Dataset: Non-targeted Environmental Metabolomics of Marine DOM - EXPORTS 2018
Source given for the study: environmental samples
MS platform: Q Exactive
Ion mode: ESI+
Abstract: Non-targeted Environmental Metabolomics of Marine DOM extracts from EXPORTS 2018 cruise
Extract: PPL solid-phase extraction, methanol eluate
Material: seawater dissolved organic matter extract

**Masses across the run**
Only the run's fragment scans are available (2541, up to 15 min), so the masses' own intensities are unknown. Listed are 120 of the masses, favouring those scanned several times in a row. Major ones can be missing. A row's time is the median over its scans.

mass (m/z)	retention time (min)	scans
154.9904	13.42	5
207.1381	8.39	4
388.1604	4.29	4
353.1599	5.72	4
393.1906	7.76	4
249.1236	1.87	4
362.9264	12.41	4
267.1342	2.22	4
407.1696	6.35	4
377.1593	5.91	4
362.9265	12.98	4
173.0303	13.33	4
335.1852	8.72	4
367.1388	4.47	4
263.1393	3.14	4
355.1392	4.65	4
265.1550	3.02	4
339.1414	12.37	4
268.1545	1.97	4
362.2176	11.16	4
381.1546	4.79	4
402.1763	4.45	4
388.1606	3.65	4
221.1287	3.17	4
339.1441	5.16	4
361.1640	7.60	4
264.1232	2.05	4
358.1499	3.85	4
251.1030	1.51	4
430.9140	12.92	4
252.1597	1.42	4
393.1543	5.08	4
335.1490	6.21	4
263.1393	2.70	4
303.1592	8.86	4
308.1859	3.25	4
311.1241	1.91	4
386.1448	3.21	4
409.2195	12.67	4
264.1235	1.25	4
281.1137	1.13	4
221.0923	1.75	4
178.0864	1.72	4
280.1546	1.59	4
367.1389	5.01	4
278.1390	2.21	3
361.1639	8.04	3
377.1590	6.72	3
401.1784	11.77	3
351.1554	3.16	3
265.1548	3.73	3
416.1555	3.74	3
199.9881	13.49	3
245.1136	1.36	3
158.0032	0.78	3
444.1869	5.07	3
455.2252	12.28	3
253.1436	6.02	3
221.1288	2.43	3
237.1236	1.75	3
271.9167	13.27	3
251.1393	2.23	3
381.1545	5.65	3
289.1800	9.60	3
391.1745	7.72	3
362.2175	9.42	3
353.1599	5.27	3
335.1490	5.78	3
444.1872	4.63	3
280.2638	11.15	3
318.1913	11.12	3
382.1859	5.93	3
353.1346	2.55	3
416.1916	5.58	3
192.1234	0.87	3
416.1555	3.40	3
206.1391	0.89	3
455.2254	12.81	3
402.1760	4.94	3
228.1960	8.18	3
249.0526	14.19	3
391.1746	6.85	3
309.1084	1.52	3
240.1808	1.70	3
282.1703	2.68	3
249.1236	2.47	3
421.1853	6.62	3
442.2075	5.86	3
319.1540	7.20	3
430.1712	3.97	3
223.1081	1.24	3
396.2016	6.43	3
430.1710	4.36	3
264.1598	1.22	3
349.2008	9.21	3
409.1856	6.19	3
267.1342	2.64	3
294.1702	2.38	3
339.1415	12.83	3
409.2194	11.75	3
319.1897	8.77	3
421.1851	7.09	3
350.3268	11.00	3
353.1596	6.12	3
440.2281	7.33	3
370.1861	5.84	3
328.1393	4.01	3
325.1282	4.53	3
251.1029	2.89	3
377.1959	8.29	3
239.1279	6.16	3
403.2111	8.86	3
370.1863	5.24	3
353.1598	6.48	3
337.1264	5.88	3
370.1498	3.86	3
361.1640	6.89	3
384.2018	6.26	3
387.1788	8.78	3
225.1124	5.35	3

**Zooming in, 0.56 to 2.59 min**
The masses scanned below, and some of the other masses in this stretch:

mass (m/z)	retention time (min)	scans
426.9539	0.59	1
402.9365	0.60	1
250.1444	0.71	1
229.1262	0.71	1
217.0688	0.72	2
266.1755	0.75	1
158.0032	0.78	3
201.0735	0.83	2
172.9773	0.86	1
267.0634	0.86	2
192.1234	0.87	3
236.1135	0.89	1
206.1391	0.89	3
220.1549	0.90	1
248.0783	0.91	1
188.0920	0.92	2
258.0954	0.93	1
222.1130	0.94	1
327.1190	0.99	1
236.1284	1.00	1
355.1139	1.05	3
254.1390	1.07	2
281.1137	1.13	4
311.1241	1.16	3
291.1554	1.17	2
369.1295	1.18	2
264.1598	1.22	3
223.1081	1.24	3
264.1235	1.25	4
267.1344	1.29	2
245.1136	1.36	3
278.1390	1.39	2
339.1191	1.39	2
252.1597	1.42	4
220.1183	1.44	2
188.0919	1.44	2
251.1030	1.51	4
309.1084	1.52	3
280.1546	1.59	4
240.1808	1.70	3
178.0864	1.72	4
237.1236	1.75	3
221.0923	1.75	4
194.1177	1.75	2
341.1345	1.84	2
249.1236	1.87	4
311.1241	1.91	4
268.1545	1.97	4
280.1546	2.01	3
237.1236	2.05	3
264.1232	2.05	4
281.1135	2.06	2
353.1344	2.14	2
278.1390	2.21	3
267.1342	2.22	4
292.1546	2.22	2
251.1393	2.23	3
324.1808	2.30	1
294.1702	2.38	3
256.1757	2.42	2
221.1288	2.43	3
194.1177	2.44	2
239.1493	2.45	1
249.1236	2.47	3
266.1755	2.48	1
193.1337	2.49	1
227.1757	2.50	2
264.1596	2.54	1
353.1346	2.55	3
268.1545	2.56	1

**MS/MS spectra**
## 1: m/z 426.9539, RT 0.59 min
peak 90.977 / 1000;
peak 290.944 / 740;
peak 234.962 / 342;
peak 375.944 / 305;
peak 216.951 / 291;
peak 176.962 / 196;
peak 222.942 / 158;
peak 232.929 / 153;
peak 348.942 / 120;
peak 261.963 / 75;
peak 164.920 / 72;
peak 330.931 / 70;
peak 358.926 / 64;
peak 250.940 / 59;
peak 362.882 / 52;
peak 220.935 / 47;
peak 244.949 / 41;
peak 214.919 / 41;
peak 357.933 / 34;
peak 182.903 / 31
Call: Likely inorganic or metal-containing ion. Estimated probability 0.80.

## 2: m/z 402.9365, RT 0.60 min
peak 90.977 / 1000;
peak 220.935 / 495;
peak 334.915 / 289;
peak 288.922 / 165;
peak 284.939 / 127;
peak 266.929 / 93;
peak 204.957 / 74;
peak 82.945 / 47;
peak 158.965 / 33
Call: Likely inorganic or metal-containing ion. Estimated probability 0.80.

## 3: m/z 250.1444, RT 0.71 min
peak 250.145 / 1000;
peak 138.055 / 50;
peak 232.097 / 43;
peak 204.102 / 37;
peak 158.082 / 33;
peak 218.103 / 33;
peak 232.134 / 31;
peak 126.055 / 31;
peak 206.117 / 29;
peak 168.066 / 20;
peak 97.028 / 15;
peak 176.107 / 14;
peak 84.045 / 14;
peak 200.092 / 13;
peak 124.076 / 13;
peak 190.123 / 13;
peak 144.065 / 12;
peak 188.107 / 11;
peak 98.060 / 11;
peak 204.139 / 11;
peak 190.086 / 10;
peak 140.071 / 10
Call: The ion is C14H20NO3+. Estimated probability 0.99.
Peak formulas, by exact mass:
84.045 = C4H6NO+
97.028 = C5H5O2+
98.060 = C5H8NO+
124.076 = C7H10NO+
126.055 = C6H8NO2+
138.055 = C7H8NO2+
140.071 = C7H10NO2+
144.065 = C6H10NO3+
158.082 = C7H12NO3+ (C7H8 lost)
168.066 = C8H10NO3+ (C6H10 lost)
176.107 = C11H14NO+ (C3H6O2 lost)
188.107 = C12H14NO+ (C2H6O2 lost)
190.086 = C11H12NO2+ (C3H8O lost)
190.123 = C12H16NO+ (C2H4O2 lost)
204.102 = C12H14NO2+ (C2H6O lost)
204.139 = C13H18NO+ (CH2O2 lost)
206.117 = C12H16NO2+ (C2H4O lost)
232.134 = C14H18NO2+ (H2O lost)
250.145 = C14H20NO3+ precursor

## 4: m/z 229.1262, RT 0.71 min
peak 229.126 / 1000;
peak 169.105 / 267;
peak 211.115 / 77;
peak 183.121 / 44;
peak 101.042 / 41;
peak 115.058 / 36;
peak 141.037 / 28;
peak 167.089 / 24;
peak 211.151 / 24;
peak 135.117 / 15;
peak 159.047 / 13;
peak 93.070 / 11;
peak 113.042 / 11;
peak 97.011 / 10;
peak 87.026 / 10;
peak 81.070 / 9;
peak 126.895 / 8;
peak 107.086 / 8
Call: The ion is C12H21O2S+. Estimated probability 0.91.
Peak formulas, by exact mass:
93.070 = C7H9+
101.042 = C5H9S+
113.042 = C6H9S+
115.058 = C6H11S+
135.117 = C10H15+ (C2H6O2S lost)
141.037 = C7H9OS+ (C5H12O lost)
159.047 = C7H11O2S+ (C5H10 lost)
167.089 = C10H15S+ (C2H6O2 lost)
169.105 = C10H17S+ (C2H4O2 lost)
183.121 = C11H19S+ (CH2O2 lost)
211.115 = C12H19OS+ (H2O lost)
229.126 = C12H21O2S+ precursor

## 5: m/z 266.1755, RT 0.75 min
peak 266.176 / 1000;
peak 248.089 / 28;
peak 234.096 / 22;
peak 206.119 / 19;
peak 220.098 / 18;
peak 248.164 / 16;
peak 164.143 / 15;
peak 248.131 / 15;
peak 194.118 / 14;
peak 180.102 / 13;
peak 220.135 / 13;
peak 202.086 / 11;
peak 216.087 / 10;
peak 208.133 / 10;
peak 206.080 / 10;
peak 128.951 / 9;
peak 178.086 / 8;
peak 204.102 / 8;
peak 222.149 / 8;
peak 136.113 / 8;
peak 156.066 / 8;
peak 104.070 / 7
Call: Ion formula probably C15H24NO3+. Estimated probability 0.77.
Peak formulas, by exact mass:
104.070 = C4H10NO2+
136.113 = C9H14N+
156.066 = C7H10NO3+
164.143 = C11H18N+
178.086 = C10H12NO2+ (C5H12O lost)
180.102 = C10H14NO2+ (C5H10O lost)
194.118 = C11H16NO2+ (C4H8O lost)
204.102 = C12H14NO2+
206.119 = C12H16NO2+ (C3H8O lost)
208.133 = C12H18NO2+ (C3H6O lost)
222.149 = C13H20NO2+ (C2H4O lost)
248.164 = C15H22NO2+ (H2O lost)
266.176 = C15H24NO3+ precursor

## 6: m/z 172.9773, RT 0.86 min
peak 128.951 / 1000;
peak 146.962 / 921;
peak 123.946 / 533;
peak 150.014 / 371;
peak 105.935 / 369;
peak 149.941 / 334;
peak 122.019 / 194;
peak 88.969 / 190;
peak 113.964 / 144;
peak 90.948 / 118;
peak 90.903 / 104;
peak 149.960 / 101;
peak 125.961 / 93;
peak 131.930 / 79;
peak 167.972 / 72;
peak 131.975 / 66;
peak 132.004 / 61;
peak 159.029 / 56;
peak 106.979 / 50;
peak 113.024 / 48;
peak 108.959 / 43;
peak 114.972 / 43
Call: Likely inorganic or metal-containing ion. Estimated probability 0.80.

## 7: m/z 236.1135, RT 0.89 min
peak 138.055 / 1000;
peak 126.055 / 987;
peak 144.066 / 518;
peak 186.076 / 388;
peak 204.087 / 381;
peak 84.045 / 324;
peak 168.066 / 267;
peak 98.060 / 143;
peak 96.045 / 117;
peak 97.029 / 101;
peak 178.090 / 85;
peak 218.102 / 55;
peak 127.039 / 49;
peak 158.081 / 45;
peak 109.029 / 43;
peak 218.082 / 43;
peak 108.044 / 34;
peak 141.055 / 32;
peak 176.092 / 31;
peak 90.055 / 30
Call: [M+H]+ of C9H17NO6; probably Methyl 2-acetamido-2-deoxy-glucopyranoside, COC1OC(CO)C(O)C(O)C1NC(C)=O or a near isomer. Estimated probability 0.78. Likely class: Organooxygen compounds.
Peak formulas, by exact mass:
84.045 = C4H6NO+
96.045 = C5H6NO+
97.029 = C5H5O2+
98.060 = C5H8NO+
109.029 = C6H5O2+
126.055 = C6H8NO2+
127.039 = C6H7O3+
138.055 = C7H8NO2+
144.066 = C6H10NO3+ (C3H8O3 lost)
158.081 = C7H12NO3+ (C2H6O3 lost)
168.066 = C8H10NO3+
186.076 = C8H12NO4+
204.087 = C8H14NO5+ (CH4O lost)
218.102 = C9H16NO5+ (H2O lost)

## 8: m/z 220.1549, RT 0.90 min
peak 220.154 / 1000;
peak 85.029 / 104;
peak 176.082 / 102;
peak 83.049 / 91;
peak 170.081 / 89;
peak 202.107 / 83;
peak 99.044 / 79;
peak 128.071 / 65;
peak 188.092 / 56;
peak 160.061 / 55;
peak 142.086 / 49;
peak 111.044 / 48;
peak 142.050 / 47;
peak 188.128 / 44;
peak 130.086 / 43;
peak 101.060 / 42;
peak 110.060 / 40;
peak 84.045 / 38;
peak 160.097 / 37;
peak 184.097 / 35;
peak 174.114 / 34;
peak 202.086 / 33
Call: Likely formula C10H21NO4 ([M+H]+, ion C10H22NO4+). Estimated probability 0.76.
Peak formulas, by exact mass:
83.049 = C5H7O+
84.045 = C4H6NO+
85.029 = C4H5O2+
99.044 = C5H7O2+
101.060 = C5H9O2+
110.060 = C6H8NO+
111.044 = C6H7O2+
130.086 = C6H12NO2+ (C4H10O2 lost)
142.086 = C7H12NO2+
160.097 = C7H14NO3+ (C3H8O lost)
174.114 = C8H16NO3+ (C2H6O lost)
188.128 = C9H18NO3+ (CH4O lost)
220.154 = C10H22NO4+ precursor

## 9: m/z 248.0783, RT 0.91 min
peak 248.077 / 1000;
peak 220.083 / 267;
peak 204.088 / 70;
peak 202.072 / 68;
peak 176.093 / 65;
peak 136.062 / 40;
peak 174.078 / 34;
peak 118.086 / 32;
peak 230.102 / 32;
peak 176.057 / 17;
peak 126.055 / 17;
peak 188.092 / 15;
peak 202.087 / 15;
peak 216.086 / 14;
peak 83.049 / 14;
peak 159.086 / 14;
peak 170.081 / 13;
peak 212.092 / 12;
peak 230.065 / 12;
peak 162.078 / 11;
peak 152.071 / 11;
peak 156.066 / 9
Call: [M+H-H2O]+ of C10H11N5O4; best candidate, uncertain: 2-(7H-purin-6-ylamino)pentanedioic acid, O=C(O)CCC(Nc1ncnc2nc[nH]c12)C(=O)O. Estimated probability 0.53.
Peak formulas, by exact mass:
83.049 = C5H7O+
126.055 = C6H8NO2+
136.062 = C5H6N5+
152.071 = C8H10NO2+ (C2N4O lost)
162.078 = C7H8N5+ (C3H2O3 lost)
174.078 = C8H8N5+ (C2H2O3 lost)
176.057 = C7H6N5O+ (C3H4O2 lost)
176.093 = C8H10N5+ (C2O3 lost)
202.072 = C9H8N5O+ (CH2O2 lost)
204.088 = C9H10N5O+ (CO2 lost)
220.083 = C9H10N5O2+ (CO lost)
248.077 = C10H10N5O3+ precursor
Candidates for C10H11N5O4 [M+H-H2O]+, with the chance of each:
2-(7H-purin-6-ylamino)pentanedioic acid, O=C(O)CCC(Nc1ncnc2nc[nH]c12)C(=O)O 53%
none of these 47%

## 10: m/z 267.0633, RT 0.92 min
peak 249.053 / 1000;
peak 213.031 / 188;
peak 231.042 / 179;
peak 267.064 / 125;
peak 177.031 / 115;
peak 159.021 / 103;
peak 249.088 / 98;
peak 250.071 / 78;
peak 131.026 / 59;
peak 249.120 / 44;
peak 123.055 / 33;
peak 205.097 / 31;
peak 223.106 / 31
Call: Likely metal adduct ion. Estimated probability 0.65.

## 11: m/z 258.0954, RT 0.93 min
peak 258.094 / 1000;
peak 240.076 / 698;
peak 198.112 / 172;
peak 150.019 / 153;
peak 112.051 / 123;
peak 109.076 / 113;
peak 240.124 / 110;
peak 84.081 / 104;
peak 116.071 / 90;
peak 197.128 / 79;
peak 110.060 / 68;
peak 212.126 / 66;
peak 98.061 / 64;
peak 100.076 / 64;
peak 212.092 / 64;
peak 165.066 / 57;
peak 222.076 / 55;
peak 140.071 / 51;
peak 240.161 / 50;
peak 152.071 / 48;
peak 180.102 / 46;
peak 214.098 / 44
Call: Elutes with scan 7, and together they fit one molecule, C9H17NO6, as [M+H]+ there and [M+Na]+ here. So this ion is probably C9H17NNaO6+.

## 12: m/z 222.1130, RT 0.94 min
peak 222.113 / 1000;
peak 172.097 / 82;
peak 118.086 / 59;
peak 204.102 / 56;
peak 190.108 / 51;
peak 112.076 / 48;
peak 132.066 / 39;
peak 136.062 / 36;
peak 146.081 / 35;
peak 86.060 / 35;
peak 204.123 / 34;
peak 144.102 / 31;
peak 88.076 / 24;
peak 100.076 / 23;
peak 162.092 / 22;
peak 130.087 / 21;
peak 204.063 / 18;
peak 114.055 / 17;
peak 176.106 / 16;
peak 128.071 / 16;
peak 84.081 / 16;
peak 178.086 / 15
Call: The ion is C12H16NO3+. Estimated probability 1.00.
Peak formulas, by exact mass:
84.081 = C5H10N+
86.060 = C4H8NO+
88.076 = C4H10NO+
100.076 = C5H10NO+
112.076 = C6H10NO+
114.055 = C5H8NO2+
118.086 = C5H12NO2+
128.071 = C6H10NO2+ (C6H6O lost)
130.087 = C6H12NO2+ (C6H4O lost)
132.066 = C5H10NO3+ (C7H6 lost)
146.081 = C6H12NO3+ (C6H4 lost)
162.092 = C10H12NO+ (C2H4O2 lost)
172.097 = C8H14NO3+ (C4H2 lost)
176.106 = C11H14NO+ (CH2O2 lost)
178.086 = C10H12NO2+ (C2H4O lost)
204.102 = C12H14NO2+ (H2O lost)
222.113 = C12H16NO3+ precursor

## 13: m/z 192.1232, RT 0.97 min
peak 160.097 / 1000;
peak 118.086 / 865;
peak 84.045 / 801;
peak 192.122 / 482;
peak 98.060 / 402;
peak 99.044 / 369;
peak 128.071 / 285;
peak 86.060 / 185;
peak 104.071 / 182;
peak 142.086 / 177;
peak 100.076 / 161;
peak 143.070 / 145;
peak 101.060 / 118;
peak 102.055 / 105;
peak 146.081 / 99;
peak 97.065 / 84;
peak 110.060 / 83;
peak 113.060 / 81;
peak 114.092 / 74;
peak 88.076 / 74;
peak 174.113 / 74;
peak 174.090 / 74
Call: The ion is C8H18NO4+. Estimated probability 1.00. Likely class: Organooxygen compounds.
Peak formulas, by exact mass:
84.045 = C4H6NO+
86.060 = C4H8NO+
88.076 = C4H10NO+
97.065 = C6H9O+
98.060 = C5H8NO+
99.044 = C5H7O2+
100.076 = C5H10NO+ (C3H8O3 lost)
101.060 = C5H9O2+ (C3H9NO2 lost)
102.055 = C4H8NO2+ (C4H10O2 lost)
104.071 = C4H10NO2+ (C4H8O2 lost)
110.060 = C6H8NO+
113.060 = C6H9O2+
114.092 = C6H12NO+ (C2H6O3 lost)
118.086 = C5H12NO2+ (C3H6O2 lost)
128.071 = C6H10NO2+
142.086 = C7H12NO2+
143.070 = C7H11O3+
146.081 = C6H12NO3+ (C2H6O lost)
160.097 = C7H14NO3+ (CH4O lost)
174.113 = C8H16NO3+ (H2O lost)
192.122 = C8H18NO4+ precursor

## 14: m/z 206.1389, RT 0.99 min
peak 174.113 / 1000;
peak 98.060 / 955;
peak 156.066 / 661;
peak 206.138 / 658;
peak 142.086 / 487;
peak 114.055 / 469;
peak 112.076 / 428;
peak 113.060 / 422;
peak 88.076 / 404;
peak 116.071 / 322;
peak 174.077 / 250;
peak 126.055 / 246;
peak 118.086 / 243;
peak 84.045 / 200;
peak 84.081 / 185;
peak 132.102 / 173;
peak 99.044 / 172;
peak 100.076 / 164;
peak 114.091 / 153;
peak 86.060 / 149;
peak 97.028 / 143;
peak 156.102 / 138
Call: The ion is C9H20NO4+. Estimated probability 0.94.
Peak formulas, by exact mass:
84.045 = C4H6NO+
84.081 = C5H10N+
86.060 = C4H8NO+
88.076 = C4H10NO+
97.028 = C5H5O2+
98.060 = C5H8NO+
99.044 = C5H7O2+
100.076 = C5H10NO+
112.076 = C6H10NO+
113.060 = C6H9O2+
114.091 = C6H12NO+ (C3H8O3 lost)
116.071 = C5H10NO2+ (C4H10O2 lost)
118.086 = C5H12NO2+ (C4H8O2 lost)
126.055 = C6H8NO2+
132.102 = C6H14NO2+ (C3H6O2 lost)
142.086 = C7H12NO2+
156.102 = C8H14NO2+
174.113 = C8H16NO3+ (CH4O lost)
206.138 = C9H20NO4+ precursor

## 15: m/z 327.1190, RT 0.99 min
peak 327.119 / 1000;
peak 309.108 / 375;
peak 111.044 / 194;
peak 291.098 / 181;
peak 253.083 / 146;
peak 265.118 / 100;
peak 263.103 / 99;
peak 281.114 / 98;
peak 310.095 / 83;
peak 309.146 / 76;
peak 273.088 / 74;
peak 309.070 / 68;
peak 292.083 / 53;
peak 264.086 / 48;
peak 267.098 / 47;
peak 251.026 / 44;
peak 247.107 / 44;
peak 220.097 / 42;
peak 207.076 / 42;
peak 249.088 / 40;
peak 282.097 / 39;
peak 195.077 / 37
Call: Likely formula C14H18N2O7 ([M+H]+, ion C14H19N2O7+). Estimated probability 0.76.
Peak formulas, by exact mass:
111.044 = C6H7O2+
195.077 = C9H11N2O3+
207.076 = C10H11N2O3+
220.097 = C12H14NO3+
247.107 = C13H15N2O3+ (CH4O4 lost)
249.088 = C12H13N2O4+ (C2H6O3 lost)
253.083 = C11H13N2O5+ (C3H6O2 lost)
263.103 = C13H15N2O4+ (CH2O2 + H2O lost)
265.118 = C13H17N2O4+ (CH2O3 lost)
267.098 = C12H15N2O5+ (C2H4O2 lost)
273.088 = C14H13N2O4+ (3 H2O lost)
281.114 = C13H17N2O5+ (CH2O2 lost)
282.097 = C13H16NO6+ (CH3NO lost)
291.098 = C14H15N2O5+ (2 H2O lost)
309.108 = C14H17N2O6+ (H2O lost)
327.119 = C14H19N2O7+ precursor

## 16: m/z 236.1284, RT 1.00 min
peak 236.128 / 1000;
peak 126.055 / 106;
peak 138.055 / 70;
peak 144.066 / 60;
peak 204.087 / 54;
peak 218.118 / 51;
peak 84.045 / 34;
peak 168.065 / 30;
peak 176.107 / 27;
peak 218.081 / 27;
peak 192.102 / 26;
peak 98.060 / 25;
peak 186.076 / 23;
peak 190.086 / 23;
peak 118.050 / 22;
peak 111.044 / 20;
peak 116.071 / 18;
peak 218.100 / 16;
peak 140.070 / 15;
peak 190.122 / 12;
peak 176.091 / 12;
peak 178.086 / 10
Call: The ion is C13H18NO3+. Estimated probability 0.99.
Peak formulas, by exact mass:
84.045 = C4H6NO+
98.060 = C5H8NO+
111.044 = C6H7O2+
116.071 = C5H10NO2+
118.050 = C4H8NO3+
126.055 = C6H8NO2+
138.055 = C7H8NO2+ (C6H10O lost)
140.070 = C7H10NO2+ (C6H8O lost)
144.066 = C6H10NO3+ (C7H8 lost)
168.065 = C8H10NO3+ (C5H8 lost)
176.107 = C11H14NO+ (C2H4O2 lost)
178.086 = C10H12NO2+ (C3H6O lost)
190.086 = C11H12NO2+ (C2H6O lost)
190.122 = C12H16NO+ (CH2O2 lost)
192.102 = C11H14NO2+ (C2H4O lost)
218.118 = C13H16NO2+ (H2O lost)
236.128 = C13H18NO3+ precursor

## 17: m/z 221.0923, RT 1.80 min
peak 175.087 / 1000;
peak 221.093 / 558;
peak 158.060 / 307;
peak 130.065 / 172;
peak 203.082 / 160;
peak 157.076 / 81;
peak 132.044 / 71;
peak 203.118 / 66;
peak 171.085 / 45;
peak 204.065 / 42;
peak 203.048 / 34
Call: [M+H]+ of C11H12N2O3; best candidate, uncertain: Oxindolylalanine, NC(CC1C(=O)Nc2ccccc21)C(=O)O. Estimated probability 0.64. Likely class: Indoles and derivatives.
Peak formulas, by exact mass:
130.065 = C9H8N+ (C2H5NO3 lost)
132.044 = C8H6NO+ (C3H7NO2 lost)
157.076 = C10H9N2+ (CH2O2 + H2O lost)
158.060 = C10H8NO+ (CH5NO2 lost)
175.087 = C10H11N2O+ (CH2O2 lost)
203.082 = C11H11N2O2+ (H2O lost)
204.065 = C11H10NO3+ (NH3 lost)
221.093 = C11H13N2O3+ precursor
Candidates for C11H12N2O3 [M+H]+, with the chance of each:
Oxindolylalanine, NC(CC1C(=O)Nc2ccccc21)C(=O)O 64%
O=C(O)C1CC2c3ccccc3NOC2N1 4%
2-(3-amino-2-oxo-3,4-dihydro-1H-quinolin-4-yl)acetic acid, NC1C(=O)Nc2ccccc2C1CC(=O)O 4%
O=C(O)C1CC2(O)c3ccccc3NC2N1 3%
none of these 25%

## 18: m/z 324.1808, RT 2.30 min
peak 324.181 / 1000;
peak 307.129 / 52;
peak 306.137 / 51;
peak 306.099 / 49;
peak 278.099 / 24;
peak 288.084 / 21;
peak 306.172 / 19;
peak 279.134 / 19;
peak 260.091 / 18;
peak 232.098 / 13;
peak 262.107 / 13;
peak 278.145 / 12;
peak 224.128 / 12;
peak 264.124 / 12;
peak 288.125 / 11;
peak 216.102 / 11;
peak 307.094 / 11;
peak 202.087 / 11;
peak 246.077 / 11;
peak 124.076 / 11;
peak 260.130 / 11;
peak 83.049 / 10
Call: The ion is C17H26NO5+. This ion alone may not settle the call.

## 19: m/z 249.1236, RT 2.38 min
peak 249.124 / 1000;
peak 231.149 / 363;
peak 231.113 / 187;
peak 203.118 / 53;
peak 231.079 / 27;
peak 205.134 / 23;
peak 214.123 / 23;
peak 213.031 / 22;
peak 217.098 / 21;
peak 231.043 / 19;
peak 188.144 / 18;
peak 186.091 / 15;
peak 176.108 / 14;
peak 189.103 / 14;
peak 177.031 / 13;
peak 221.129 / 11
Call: Ion formula probably C13H17N2O3+.

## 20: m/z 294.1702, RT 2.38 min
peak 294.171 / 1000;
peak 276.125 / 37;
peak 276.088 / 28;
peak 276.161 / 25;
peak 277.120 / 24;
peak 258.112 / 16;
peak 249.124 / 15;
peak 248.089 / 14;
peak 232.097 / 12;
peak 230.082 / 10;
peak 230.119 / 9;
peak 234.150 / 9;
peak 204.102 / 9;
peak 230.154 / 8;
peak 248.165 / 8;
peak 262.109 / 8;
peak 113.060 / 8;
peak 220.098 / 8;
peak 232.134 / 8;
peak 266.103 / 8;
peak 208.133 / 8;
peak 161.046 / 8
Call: Ion formula probably C16H24NO4+.

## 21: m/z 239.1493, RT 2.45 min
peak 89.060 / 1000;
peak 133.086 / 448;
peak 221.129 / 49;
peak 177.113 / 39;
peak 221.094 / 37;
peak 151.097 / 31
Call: [M+H]+ of C10H22O6, probably pentaethylene glycol, OCCOCCOCCOCCOCCO. Estimated probability 0.84. Likely class: Organooxygen compounds.
Peak formulas, by exact mass:
89.060 = C4H9O2+ (*CCOCCO)
133.086 = C6H13O3+ (*CCOCCOCCO)
Candidates for C10H22O6 [M+H]+, with the chance of each:
pentaethylene glycol, OCCOCCOCCOCCOCCO 84%
none of these 16%

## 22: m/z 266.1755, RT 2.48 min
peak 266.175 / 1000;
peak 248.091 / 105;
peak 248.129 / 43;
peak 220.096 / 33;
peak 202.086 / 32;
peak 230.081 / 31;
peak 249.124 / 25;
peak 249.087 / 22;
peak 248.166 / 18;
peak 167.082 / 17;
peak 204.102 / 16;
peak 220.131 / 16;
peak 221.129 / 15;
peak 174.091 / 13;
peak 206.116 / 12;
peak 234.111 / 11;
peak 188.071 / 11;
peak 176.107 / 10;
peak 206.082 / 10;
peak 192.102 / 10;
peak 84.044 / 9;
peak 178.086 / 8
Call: The ion is C15H24NO3+. This scan alone may not settle the call.

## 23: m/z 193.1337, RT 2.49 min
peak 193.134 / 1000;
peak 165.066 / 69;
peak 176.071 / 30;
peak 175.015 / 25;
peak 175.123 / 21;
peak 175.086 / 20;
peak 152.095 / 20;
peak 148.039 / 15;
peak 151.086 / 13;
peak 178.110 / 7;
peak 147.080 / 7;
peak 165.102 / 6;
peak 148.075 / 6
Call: Likely formula C11H16N2O ([M+H]+, ion C11H17N2O+).

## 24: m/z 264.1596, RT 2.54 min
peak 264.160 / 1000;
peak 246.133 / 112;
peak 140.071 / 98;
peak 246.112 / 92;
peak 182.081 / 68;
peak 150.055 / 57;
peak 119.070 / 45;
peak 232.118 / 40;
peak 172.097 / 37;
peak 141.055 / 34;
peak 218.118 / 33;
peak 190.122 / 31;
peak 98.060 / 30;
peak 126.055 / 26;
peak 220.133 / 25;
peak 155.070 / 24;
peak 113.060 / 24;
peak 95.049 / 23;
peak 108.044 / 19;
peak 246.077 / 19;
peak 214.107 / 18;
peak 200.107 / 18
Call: Ion formula probably C15H22NO3+. Estimated probability 0.88.
Peak formulas, by exact mass:
95.049 = C6H7O+
98.060 = C5H8NO+
108.044 = C6H6NO+
113.060 = C6H9O2+
119.070 = C5H11O3+
126.055 = C6H8NO2+
140.071 = C7H10NO2+
141.055 = C7H9O3+
150.055 = C8H8NO2+
155.070 = C8H11O3+
172.097 = C8H14NO3+ (C7H8 lost)
182.081 = C9H12NO3+ (C6H10 lost)
190.122 = C12H16NO+ (C3H6O2 lost)
200.107 = C13H14NO+
218.118 = C13H16NO2+ (C2H6O lost)
220.133 = C13H18NO2+ (C2H4O lost)
264.160 = C15H22NO3+ precursor

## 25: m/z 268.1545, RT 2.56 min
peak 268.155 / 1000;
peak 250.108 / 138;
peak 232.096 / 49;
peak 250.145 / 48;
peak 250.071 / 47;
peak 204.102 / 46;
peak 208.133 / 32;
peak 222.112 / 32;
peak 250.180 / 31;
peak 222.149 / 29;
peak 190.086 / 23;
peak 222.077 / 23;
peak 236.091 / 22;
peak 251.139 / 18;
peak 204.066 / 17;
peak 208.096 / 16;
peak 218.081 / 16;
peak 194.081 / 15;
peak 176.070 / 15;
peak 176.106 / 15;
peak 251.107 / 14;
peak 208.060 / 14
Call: The ion is C14H22NO4+.

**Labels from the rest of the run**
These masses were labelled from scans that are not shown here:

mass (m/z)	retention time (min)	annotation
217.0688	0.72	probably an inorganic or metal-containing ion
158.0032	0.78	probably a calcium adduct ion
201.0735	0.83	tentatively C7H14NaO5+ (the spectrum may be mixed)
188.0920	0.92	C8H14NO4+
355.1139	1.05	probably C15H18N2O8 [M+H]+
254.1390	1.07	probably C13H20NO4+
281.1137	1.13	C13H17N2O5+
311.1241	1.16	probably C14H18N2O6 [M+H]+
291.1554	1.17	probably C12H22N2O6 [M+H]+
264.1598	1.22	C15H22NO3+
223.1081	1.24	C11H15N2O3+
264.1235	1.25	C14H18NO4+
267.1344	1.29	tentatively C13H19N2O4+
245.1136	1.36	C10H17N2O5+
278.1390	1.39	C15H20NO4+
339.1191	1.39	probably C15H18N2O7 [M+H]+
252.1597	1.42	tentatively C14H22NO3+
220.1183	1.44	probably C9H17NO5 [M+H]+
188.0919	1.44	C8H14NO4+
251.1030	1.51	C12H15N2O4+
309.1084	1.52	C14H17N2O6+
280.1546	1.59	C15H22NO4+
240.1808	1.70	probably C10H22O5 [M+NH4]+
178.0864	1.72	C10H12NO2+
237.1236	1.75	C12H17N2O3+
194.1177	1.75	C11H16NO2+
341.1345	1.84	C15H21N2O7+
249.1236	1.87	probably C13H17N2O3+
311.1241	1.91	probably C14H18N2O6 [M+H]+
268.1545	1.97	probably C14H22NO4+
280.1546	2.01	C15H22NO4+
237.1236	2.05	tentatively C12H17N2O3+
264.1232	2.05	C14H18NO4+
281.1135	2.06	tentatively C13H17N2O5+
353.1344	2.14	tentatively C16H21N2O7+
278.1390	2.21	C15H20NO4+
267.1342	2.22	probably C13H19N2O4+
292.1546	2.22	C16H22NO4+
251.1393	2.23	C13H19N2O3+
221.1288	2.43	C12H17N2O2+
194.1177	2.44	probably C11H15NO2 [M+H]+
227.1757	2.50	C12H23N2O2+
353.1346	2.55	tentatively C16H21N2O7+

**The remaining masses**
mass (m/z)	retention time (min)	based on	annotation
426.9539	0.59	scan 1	probably an inorganic or metal-containing ion
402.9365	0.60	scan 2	probably an inorganic or metal-containing ion
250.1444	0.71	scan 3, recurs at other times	C14H20NO3+ (perhaps background, or a peak's tail)
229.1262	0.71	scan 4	C12H21O2S+
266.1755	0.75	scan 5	tentatively C15H24NO3+
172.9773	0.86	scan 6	probably an inorganic or metal-containing ion
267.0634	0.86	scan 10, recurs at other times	probably a metal adduct ion (perhaps background, or a peak's tail)
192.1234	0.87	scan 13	C8H18NO4+
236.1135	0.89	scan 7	likely Methyl 2-acetamido-2-deoxy-glucopyranoside or an isomer, C9H17NO6 [M+H]+
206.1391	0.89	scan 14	C9H20NO4+
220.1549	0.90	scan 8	probably C10H21NO4 [M+H]+
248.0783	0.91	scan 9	tentatively 2-(7H-purin-6-ylamino)pentanedioic acid, C10H11N5O4 [M+H-H2O]+
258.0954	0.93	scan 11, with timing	probably [M+Na]+ of the molecule that gives 236.1135 (likely Methyl 2-acetamido-2-deoxy-glucopyranoside or an isomer)
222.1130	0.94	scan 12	C12H16NO3+
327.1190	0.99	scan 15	probably C14H18N2O7 [M+H]+
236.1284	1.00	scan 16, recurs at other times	C13H18NO3+ (perhaps background, or a peak's tail)
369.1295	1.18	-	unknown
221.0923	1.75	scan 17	tentatively Oxindolylalanine, C11H12N2O3 [M+H]+
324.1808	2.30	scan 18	probably C17H26NO5+
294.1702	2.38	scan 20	tentatively C16H24NO4+
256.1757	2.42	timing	probably [M+NH4]+ of the molecule that gives 239.1493 (likely pentaethylene glycol), usually a lab contaminant
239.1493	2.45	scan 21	likely pentaethylene glycol, C10H22O6 [M+H]+, usually a lab contaminant
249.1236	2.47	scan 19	tentatively C13H17N2O3+
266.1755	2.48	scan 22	probably C15H24NO3+
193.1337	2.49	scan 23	probably C11H16N2O [M+H]+
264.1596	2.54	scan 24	tentatively C15H22NO3+
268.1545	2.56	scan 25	probably C14H22NO4+

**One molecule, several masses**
- At 0.89 min, 2 masses probably come from one molecule, likely Methyl 2-acetamido-2-deoxy-glucopyranoside or an isomer (C9H17NO6): 236.1135 [M+H]+ and 258.0954 [M+Na]+.
- At 2.45 min, 2 masses probably come from one molecule, likely pentaethylene glycol (C10H22O6), usually a lab contaminant: 239.1493 [M+H]+ and 256.1757 [M+NH4]+.